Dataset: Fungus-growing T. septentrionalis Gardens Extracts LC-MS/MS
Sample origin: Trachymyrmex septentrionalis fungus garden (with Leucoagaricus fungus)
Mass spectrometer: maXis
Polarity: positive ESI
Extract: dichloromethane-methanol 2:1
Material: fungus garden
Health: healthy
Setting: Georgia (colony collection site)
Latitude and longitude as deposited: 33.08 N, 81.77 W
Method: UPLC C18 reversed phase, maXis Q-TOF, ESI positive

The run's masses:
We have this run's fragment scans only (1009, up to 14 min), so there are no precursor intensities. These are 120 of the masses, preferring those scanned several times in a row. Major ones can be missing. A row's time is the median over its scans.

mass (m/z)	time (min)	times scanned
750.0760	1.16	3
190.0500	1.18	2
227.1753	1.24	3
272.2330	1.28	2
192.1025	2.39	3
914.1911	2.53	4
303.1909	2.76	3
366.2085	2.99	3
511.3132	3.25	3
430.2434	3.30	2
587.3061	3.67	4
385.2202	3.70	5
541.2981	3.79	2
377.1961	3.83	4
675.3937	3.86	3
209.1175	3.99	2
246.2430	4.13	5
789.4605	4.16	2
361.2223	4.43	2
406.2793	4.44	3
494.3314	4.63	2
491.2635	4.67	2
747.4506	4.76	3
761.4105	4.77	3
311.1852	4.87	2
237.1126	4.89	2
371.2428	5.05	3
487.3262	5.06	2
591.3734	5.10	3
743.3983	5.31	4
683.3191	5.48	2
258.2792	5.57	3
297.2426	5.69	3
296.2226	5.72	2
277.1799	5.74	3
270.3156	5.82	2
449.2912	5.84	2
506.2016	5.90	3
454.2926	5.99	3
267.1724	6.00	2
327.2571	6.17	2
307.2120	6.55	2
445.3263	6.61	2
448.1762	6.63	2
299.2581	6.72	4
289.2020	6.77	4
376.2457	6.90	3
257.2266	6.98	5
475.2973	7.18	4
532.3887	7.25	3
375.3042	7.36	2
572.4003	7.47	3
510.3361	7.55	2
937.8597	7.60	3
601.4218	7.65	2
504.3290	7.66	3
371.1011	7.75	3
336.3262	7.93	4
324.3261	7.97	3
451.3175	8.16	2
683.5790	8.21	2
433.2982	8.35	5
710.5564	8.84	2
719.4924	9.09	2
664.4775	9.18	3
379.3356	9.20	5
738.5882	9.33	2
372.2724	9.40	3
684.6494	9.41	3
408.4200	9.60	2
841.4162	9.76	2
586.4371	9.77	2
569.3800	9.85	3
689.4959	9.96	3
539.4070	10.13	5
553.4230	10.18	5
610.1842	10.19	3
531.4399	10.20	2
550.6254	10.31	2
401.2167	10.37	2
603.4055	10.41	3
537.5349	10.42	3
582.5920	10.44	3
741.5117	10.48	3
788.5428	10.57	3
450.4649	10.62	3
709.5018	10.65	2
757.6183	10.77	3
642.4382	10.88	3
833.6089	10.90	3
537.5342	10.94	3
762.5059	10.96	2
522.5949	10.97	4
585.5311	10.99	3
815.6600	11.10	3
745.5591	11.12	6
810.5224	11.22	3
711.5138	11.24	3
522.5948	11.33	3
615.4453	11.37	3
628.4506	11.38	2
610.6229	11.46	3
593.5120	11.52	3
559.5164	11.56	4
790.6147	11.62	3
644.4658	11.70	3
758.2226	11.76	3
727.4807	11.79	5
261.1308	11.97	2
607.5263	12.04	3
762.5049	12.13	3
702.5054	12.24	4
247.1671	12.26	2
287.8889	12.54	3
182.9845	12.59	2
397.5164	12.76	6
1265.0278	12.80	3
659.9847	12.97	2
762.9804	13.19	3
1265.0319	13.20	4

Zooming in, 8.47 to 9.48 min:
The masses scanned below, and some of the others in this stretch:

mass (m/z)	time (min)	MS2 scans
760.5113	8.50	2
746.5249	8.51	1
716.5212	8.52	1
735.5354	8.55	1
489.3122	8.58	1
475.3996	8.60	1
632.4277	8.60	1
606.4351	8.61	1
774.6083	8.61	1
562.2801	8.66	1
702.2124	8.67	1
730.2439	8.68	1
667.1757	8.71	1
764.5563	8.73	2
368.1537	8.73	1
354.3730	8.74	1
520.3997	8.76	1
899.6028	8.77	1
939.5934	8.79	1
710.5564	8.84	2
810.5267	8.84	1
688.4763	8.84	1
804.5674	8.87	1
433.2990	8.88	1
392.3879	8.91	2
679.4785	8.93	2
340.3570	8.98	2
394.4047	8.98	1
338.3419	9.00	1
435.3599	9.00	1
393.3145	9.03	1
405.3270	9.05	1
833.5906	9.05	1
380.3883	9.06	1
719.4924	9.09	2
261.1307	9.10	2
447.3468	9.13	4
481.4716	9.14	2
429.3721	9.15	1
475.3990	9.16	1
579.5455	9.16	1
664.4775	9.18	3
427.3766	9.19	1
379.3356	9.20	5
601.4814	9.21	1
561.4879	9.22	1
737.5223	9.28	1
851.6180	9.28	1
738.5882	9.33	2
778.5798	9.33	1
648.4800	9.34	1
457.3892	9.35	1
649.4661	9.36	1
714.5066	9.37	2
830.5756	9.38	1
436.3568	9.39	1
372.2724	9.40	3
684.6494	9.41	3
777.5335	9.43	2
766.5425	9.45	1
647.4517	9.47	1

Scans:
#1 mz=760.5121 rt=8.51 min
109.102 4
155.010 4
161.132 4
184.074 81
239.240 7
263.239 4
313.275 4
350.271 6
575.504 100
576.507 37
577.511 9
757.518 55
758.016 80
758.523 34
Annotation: [M+H]+ of PS 34:2, C40H74NO10P (rule-based lipid annotation). Sum composition; the individual chains are not resolved.
Peak assignments: 575.504 = C37H67O4+ | 350.271 = C21H36NO3+ | 263.239 = C18H31O+ | 161.132 = C12H17+ | 155.010 = C3H8O5P+ | 109.102 = C8H13+

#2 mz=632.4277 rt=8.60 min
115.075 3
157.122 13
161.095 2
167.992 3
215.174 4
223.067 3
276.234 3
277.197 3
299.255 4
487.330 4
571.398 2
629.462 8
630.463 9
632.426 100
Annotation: Not annotated.

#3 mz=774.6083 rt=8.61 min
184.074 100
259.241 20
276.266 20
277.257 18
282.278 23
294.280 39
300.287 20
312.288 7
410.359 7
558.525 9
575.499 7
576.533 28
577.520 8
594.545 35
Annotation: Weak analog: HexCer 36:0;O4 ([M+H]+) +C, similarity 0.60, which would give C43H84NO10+. Losses from the precursor: C6H12O6 to 594.545.

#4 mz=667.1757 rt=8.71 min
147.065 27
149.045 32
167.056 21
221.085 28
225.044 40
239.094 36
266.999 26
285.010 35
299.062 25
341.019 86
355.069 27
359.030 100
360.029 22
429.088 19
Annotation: Likely siloxane background ion.

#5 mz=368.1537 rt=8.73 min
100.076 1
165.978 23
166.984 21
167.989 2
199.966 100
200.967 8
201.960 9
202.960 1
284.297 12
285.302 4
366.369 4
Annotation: Tentative composition C19H30NS3+. Some main peaks are unassigned, so the spectrum may be mixed.

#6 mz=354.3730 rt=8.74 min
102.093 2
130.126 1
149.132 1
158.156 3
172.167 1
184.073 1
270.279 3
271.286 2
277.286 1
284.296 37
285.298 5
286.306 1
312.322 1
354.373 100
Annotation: [M+H]+ of C23H47NO; a weak lead is amylamine-C18:0, CCCCCCCCCCCCCCCCCC(=O)NCCCCC or something close to it. This scan alone may not settle the call.
Peak assignments: 354.373 = C23H48NO+ (precursor) | 284.296 = C18H38NO+ (loss of C5H10) | 270.279 = C17H36NO+ (loss of C6H12)

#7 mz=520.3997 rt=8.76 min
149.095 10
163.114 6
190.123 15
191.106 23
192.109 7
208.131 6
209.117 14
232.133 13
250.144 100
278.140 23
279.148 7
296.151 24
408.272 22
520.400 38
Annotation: Formula candidates: C31H54NO5+, score 0.76. Assuming C31H54NO5+: assigned product ions: 408.272 C23H38NO5+, 296.151 C15H22NO5+, 278.140 C15H20NO4+, 250.144 C14H20NO3+, 232.133 C14H18NO2+, 209.117 C12H17O3+, 191.106 C12H15O2+, 190.123 C12H16NO+, 149.095 C10H13O+.

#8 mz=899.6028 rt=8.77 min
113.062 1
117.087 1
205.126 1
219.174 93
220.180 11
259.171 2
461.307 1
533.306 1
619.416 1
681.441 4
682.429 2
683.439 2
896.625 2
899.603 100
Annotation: Tentative composition C56H83O9+.
Candidates for C56H84O10 [M+H-H2O]+, with the chance of each: CC(C)(C)c1cc(CCC(=O)OCC(CO)(COC(=O)CCc2cc(C(C)(C)C)c(O)c(C(C)(C)C)c2)COC(=O)CCc2cc(C(C)(C)C)c(O)c(C(C)(C)C)c2)cc(C(C)(C)C)c1O: 32% | something else: 68%
Peak assignments: 899.603 = C56H83O9+ (precursor) | 681.441 = C41H61O8+ | 219.174 = C15H23O+

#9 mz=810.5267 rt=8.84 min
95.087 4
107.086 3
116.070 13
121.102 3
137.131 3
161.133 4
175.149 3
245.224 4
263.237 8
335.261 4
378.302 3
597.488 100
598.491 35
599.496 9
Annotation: Tentatively the lipid PS 38:5 (C44H76NO10P, [M+H]+).
Peak assignments: 263.237 = C18H31O+ | 116.070 = C5H10NO2+

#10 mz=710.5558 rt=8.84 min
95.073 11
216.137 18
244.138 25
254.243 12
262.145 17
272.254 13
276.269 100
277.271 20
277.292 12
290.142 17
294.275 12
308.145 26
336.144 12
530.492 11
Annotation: Tentative composition C41H76NO8+.
Peak assignments: 530.492 = C35H64NO2+ | 336.144 = C17H22NO6+ | 276.269 = C19H34N+ | 262.145 = C15H20NO3+ | 216.137 = C14H18NO+

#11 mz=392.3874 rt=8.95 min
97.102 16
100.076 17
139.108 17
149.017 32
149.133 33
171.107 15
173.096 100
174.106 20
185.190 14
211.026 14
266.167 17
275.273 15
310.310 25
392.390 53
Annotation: Tentative composition C26H50NO+. This scan alone may not settle the call.

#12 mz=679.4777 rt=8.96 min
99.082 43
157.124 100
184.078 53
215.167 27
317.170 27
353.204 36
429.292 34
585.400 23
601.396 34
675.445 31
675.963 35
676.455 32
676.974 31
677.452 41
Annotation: Small ions: 157.124 C9H17O2+.

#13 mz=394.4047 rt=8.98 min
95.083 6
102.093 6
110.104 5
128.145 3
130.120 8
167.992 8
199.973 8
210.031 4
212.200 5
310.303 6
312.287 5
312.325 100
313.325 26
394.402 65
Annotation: Tentative composition C26H52NO+.
Peak assignments: 394.402 = C26H52NO+ (precursor) | 312.325 = C20H42NO+ (loss of C6H10) | 212.200 = C13H26NO+

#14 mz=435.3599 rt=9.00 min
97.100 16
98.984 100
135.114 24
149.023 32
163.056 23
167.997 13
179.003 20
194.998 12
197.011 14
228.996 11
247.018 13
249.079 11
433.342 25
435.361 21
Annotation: Tentatively Tris(2-ethylhexyl)phosphate, CCCCC(CC)COP(=O)(OCC(CC)CCCC)OCC(CC)CCCC (C24H51O4P, [M+H]+).

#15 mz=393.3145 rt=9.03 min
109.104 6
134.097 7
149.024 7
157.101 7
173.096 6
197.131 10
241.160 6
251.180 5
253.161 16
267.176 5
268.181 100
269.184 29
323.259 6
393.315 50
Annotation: Tentative composition C28H41O+. This spectrum alone may not be enough to confirm it.
Candidates for C28H40O [M+H]+, with the chance of each: Ergosta-4,6,8(14),22-tetraen-3-one, CC(C)C(C)C=CC(C)C1CCC2=C3C=CC4=CC(=O)CCC4(C)C3CCC21C: 18% | something else: 82%
Peak assignments: 393.315 = C28H41O+ (precursor) | 268.181 = C19H24O+• | 267.176 = C19H23O+ | 253.161 = C18H21O+ | 251.180 = C19H23+ | 241.160 = C17H21O+ | 173.096 = C12H13O+ | 157.101 = C12H13+

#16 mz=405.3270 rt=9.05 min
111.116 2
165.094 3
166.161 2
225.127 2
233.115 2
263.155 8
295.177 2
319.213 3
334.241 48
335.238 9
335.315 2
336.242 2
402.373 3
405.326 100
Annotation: Formula candidates: C28H41N2+, score 0.11.

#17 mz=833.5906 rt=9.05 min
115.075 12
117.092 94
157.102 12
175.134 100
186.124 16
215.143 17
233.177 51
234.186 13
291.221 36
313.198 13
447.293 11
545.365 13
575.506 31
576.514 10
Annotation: Small ions: 157.102 C12H13+, 117.092 C6H13O2+.

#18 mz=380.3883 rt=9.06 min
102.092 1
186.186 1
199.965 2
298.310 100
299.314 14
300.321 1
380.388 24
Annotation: Likely formula C25H49NO ([M+H]+, ion C25H50NO+).
Peak assignments: 380.388 = C25H50NO+ (precursor) | 298.310 = C19H40NO+ (loss of C6H10)

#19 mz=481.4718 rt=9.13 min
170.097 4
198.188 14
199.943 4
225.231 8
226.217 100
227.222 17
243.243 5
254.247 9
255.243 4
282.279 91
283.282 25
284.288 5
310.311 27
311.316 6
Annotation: Likely formula C30H60N2O2 ([M+H]+, ion C30H61N2O2+).
Candidates for C30H60N2O2 [M+H]+, with the chance of each: CCCCCCCCCCCCCCCC(=O)NCCNC(=O)CCCCCCCCCCC (in silico): 18% | something else: 82%
Peak assignments: 310.311 = C20H40NO+ | 282.279 = C18H36NO+ | 254.247 = C16H32NO+ | 243.243 = C14H31N2O+ | 226.217 = C14H28NO+ | 225.231 = C14H29N2+

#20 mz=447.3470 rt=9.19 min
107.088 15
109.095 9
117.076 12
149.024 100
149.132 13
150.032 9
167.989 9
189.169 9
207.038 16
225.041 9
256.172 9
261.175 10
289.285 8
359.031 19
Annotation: The ion is C28H47O4+.
Peak assignments: 149.132 = C11H17+ | 149.024 = C8H5O3+

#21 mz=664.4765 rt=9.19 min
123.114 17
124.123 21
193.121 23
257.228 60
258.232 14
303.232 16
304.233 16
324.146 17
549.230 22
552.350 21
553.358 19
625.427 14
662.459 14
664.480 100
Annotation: Tentative composition C38H66NO8+. This scan alone may not settle the call.

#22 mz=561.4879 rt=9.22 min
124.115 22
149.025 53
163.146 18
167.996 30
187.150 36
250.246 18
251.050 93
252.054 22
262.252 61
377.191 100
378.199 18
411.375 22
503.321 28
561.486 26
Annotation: Tentative composition C36H65O4+. Some main peaks are unassigned, so the spectrum may be mixed.

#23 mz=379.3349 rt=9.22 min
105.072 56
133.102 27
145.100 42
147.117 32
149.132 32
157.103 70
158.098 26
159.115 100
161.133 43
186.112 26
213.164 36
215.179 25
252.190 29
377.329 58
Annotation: Tentative composition C28H43+. Some main peaks are unassigned, so the spectrum may be mixed.

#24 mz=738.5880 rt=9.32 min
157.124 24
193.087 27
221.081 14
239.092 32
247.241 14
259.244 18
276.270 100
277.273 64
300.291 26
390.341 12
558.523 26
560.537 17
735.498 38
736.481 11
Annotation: Probably HexCer 37:3;O2, C43H79NO8, as [M+H]+.
Peak assignments: 560.537 = C37H70NO2+ | 558.523 = C37H68NO2+ | 300.291 = C18H38NO2+ | 276.270 = C19H34N+ | 259.244 = C19H31+ | 247.241 = C18H31+ | 239.092 = C12H15O5+ | 221.081 = C12H13O4+ | 193.087 = C11H13O3+

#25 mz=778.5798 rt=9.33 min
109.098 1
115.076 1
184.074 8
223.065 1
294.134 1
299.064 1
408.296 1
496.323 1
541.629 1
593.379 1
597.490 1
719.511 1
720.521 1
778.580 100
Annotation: Losses from the precursor: C3H9N to 719.511. Small ions: 115.076 C6H11O2+.

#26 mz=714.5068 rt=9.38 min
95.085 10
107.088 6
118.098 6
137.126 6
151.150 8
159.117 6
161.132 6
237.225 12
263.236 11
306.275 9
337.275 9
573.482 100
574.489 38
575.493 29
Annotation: Level 3: PE 34:3 | C39H72NO8P | [M+H]+. Only the total of carbons and double bonds is known.
Peak assignments: 337.275 = C21H37O3+ | 263.236 = C18H31O+ | 161.132 = C12H17+ | 159.117 = C12H15+ | 95.085 = C7H11+

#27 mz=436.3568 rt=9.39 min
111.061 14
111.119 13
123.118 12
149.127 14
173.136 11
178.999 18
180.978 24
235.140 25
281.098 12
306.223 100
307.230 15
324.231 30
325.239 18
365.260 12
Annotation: Formula candidates: C30H46NO+, score 0.82. Top candidate: [M+H]+ of C30H45NO. Assuming C30H46NO+: peaks explained: 324.231 C22H30NO+, 306.223 C22H28N+, 123.118 C9H15+.

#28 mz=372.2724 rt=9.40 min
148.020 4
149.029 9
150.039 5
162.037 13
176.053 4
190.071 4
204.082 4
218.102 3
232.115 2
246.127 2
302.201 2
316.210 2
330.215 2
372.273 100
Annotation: Tentative composition C24H38NS+. This scan alone may not settle the call.
Candidates, with the chance of each: 2-[(Z)-heptadec-8-enyl]-1,3-benzothiazole, CCCCCCCCC=CCCCCCCCc1nc2ccccc2s1 as [M+H]+: 17% | 1-dodecyl-3-(thiolan-1-ium-1-yl)indole, CCCCCCCCCCCCn1cc([S+]2CCCC2)c2ccccc21 as [M]+: 6% | something else: 77%
Peak assignments: 372.273 = C24H38NS+ (precursor) | 316.210 = C20H30NS+ (loss of C4H8) | 232.115 = C14H18NS+ | 176.053 = C10H10NS+ | 162.037 = C9H8NS+ | 149.029 = C8H7NS+•

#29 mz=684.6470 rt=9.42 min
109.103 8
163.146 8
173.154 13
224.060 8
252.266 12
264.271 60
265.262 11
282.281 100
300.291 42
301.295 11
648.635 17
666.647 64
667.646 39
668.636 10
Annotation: Tentatively the lipid Cer 42:0;O4 (C42H85NO5, [M+H]+).
Peak assignments: 300.291 = C18H38NO2+ | 282.281 = C18H36NO+ | 264.271 = C18H34N+ | 173.154 = C10H21O2+

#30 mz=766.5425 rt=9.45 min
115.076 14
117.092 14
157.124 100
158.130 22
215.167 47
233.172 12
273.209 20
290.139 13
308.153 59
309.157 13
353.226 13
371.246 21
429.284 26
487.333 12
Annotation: Small ions: 115.076 C6H11O2+.

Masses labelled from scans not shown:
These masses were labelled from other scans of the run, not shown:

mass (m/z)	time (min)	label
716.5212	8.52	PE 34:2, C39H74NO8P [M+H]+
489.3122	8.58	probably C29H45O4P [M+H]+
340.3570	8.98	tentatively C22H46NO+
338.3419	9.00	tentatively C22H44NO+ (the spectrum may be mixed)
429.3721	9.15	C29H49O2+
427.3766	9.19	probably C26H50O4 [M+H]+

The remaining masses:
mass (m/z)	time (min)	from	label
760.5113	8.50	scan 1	PS 34:2, C40H74NO10P [M+H]+
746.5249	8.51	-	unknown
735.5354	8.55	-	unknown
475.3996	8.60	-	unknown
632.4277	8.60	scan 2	unknown
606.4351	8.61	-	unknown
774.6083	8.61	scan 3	unknown
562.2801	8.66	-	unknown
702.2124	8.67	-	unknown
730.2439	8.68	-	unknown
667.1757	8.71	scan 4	probably a siloxane background ion
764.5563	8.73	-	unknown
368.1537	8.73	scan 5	tentatively C19H30NS3+ (the spectrum may be mixed)
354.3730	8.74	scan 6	tentatively amylamine-C18:0 or an isomer, C23H47NO [M+H]+
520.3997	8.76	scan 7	unknown
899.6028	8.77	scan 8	tentatively C56H83O9+
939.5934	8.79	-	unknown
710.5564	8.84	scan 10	tentatively C41H76NO8+
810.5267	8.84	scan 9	tentatively PS 38:5, C44H76NO10P [M+H]+
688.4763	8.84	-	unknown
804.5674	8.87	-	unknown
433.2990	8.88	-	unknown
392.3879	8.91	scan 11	tentatively C26H50NO+
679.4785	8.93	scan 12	unknown
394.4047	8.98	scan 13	tentatively C26H52NO+
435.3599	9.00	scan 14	tentatively Tris(2-ethylhexyl)phosphate, C24H51O4P [M+H]+, usually a lab contaminant
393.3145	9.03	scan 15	tentatively C28H41O+
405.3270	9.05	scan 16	unknown
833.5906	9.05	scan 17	unknown
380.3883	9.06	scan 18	probably C25H49NO [M+H]+
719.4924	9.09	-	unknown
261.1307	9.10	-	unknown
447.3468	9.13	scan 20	C28H47O4+
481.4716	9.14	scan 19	probably C30H60N2O2 [M+H]+
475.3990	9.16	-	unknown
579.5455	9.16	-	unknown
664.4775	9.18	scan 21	tentatively C38H66NO8+
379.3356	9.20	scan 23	tentatively C28H43+ (the spectrum may be mixed)
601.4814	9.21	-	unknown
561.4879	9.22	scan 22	tentatively C36H65O4+ (the spectrum may be mixed)
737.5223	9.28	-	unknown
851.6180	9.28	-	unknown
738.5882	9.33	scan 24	likely HexCer 37:3;O2, C43H79NO8 [M+H]+
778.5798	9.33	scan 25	unknown
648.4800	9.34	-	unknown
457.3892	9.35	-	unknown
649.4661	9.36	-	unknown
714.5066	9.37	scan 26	PE 34:3, C39H72NO8P [M+H]+
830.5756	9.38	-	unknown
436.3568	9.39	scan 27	unknown
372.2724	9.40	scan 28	tentatively C24H38NS+
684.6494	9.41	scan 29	tentatively Cer 42:0;O4, C42H85NO5 [M+H]+
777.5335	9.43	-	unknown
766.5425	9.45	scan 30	unknown
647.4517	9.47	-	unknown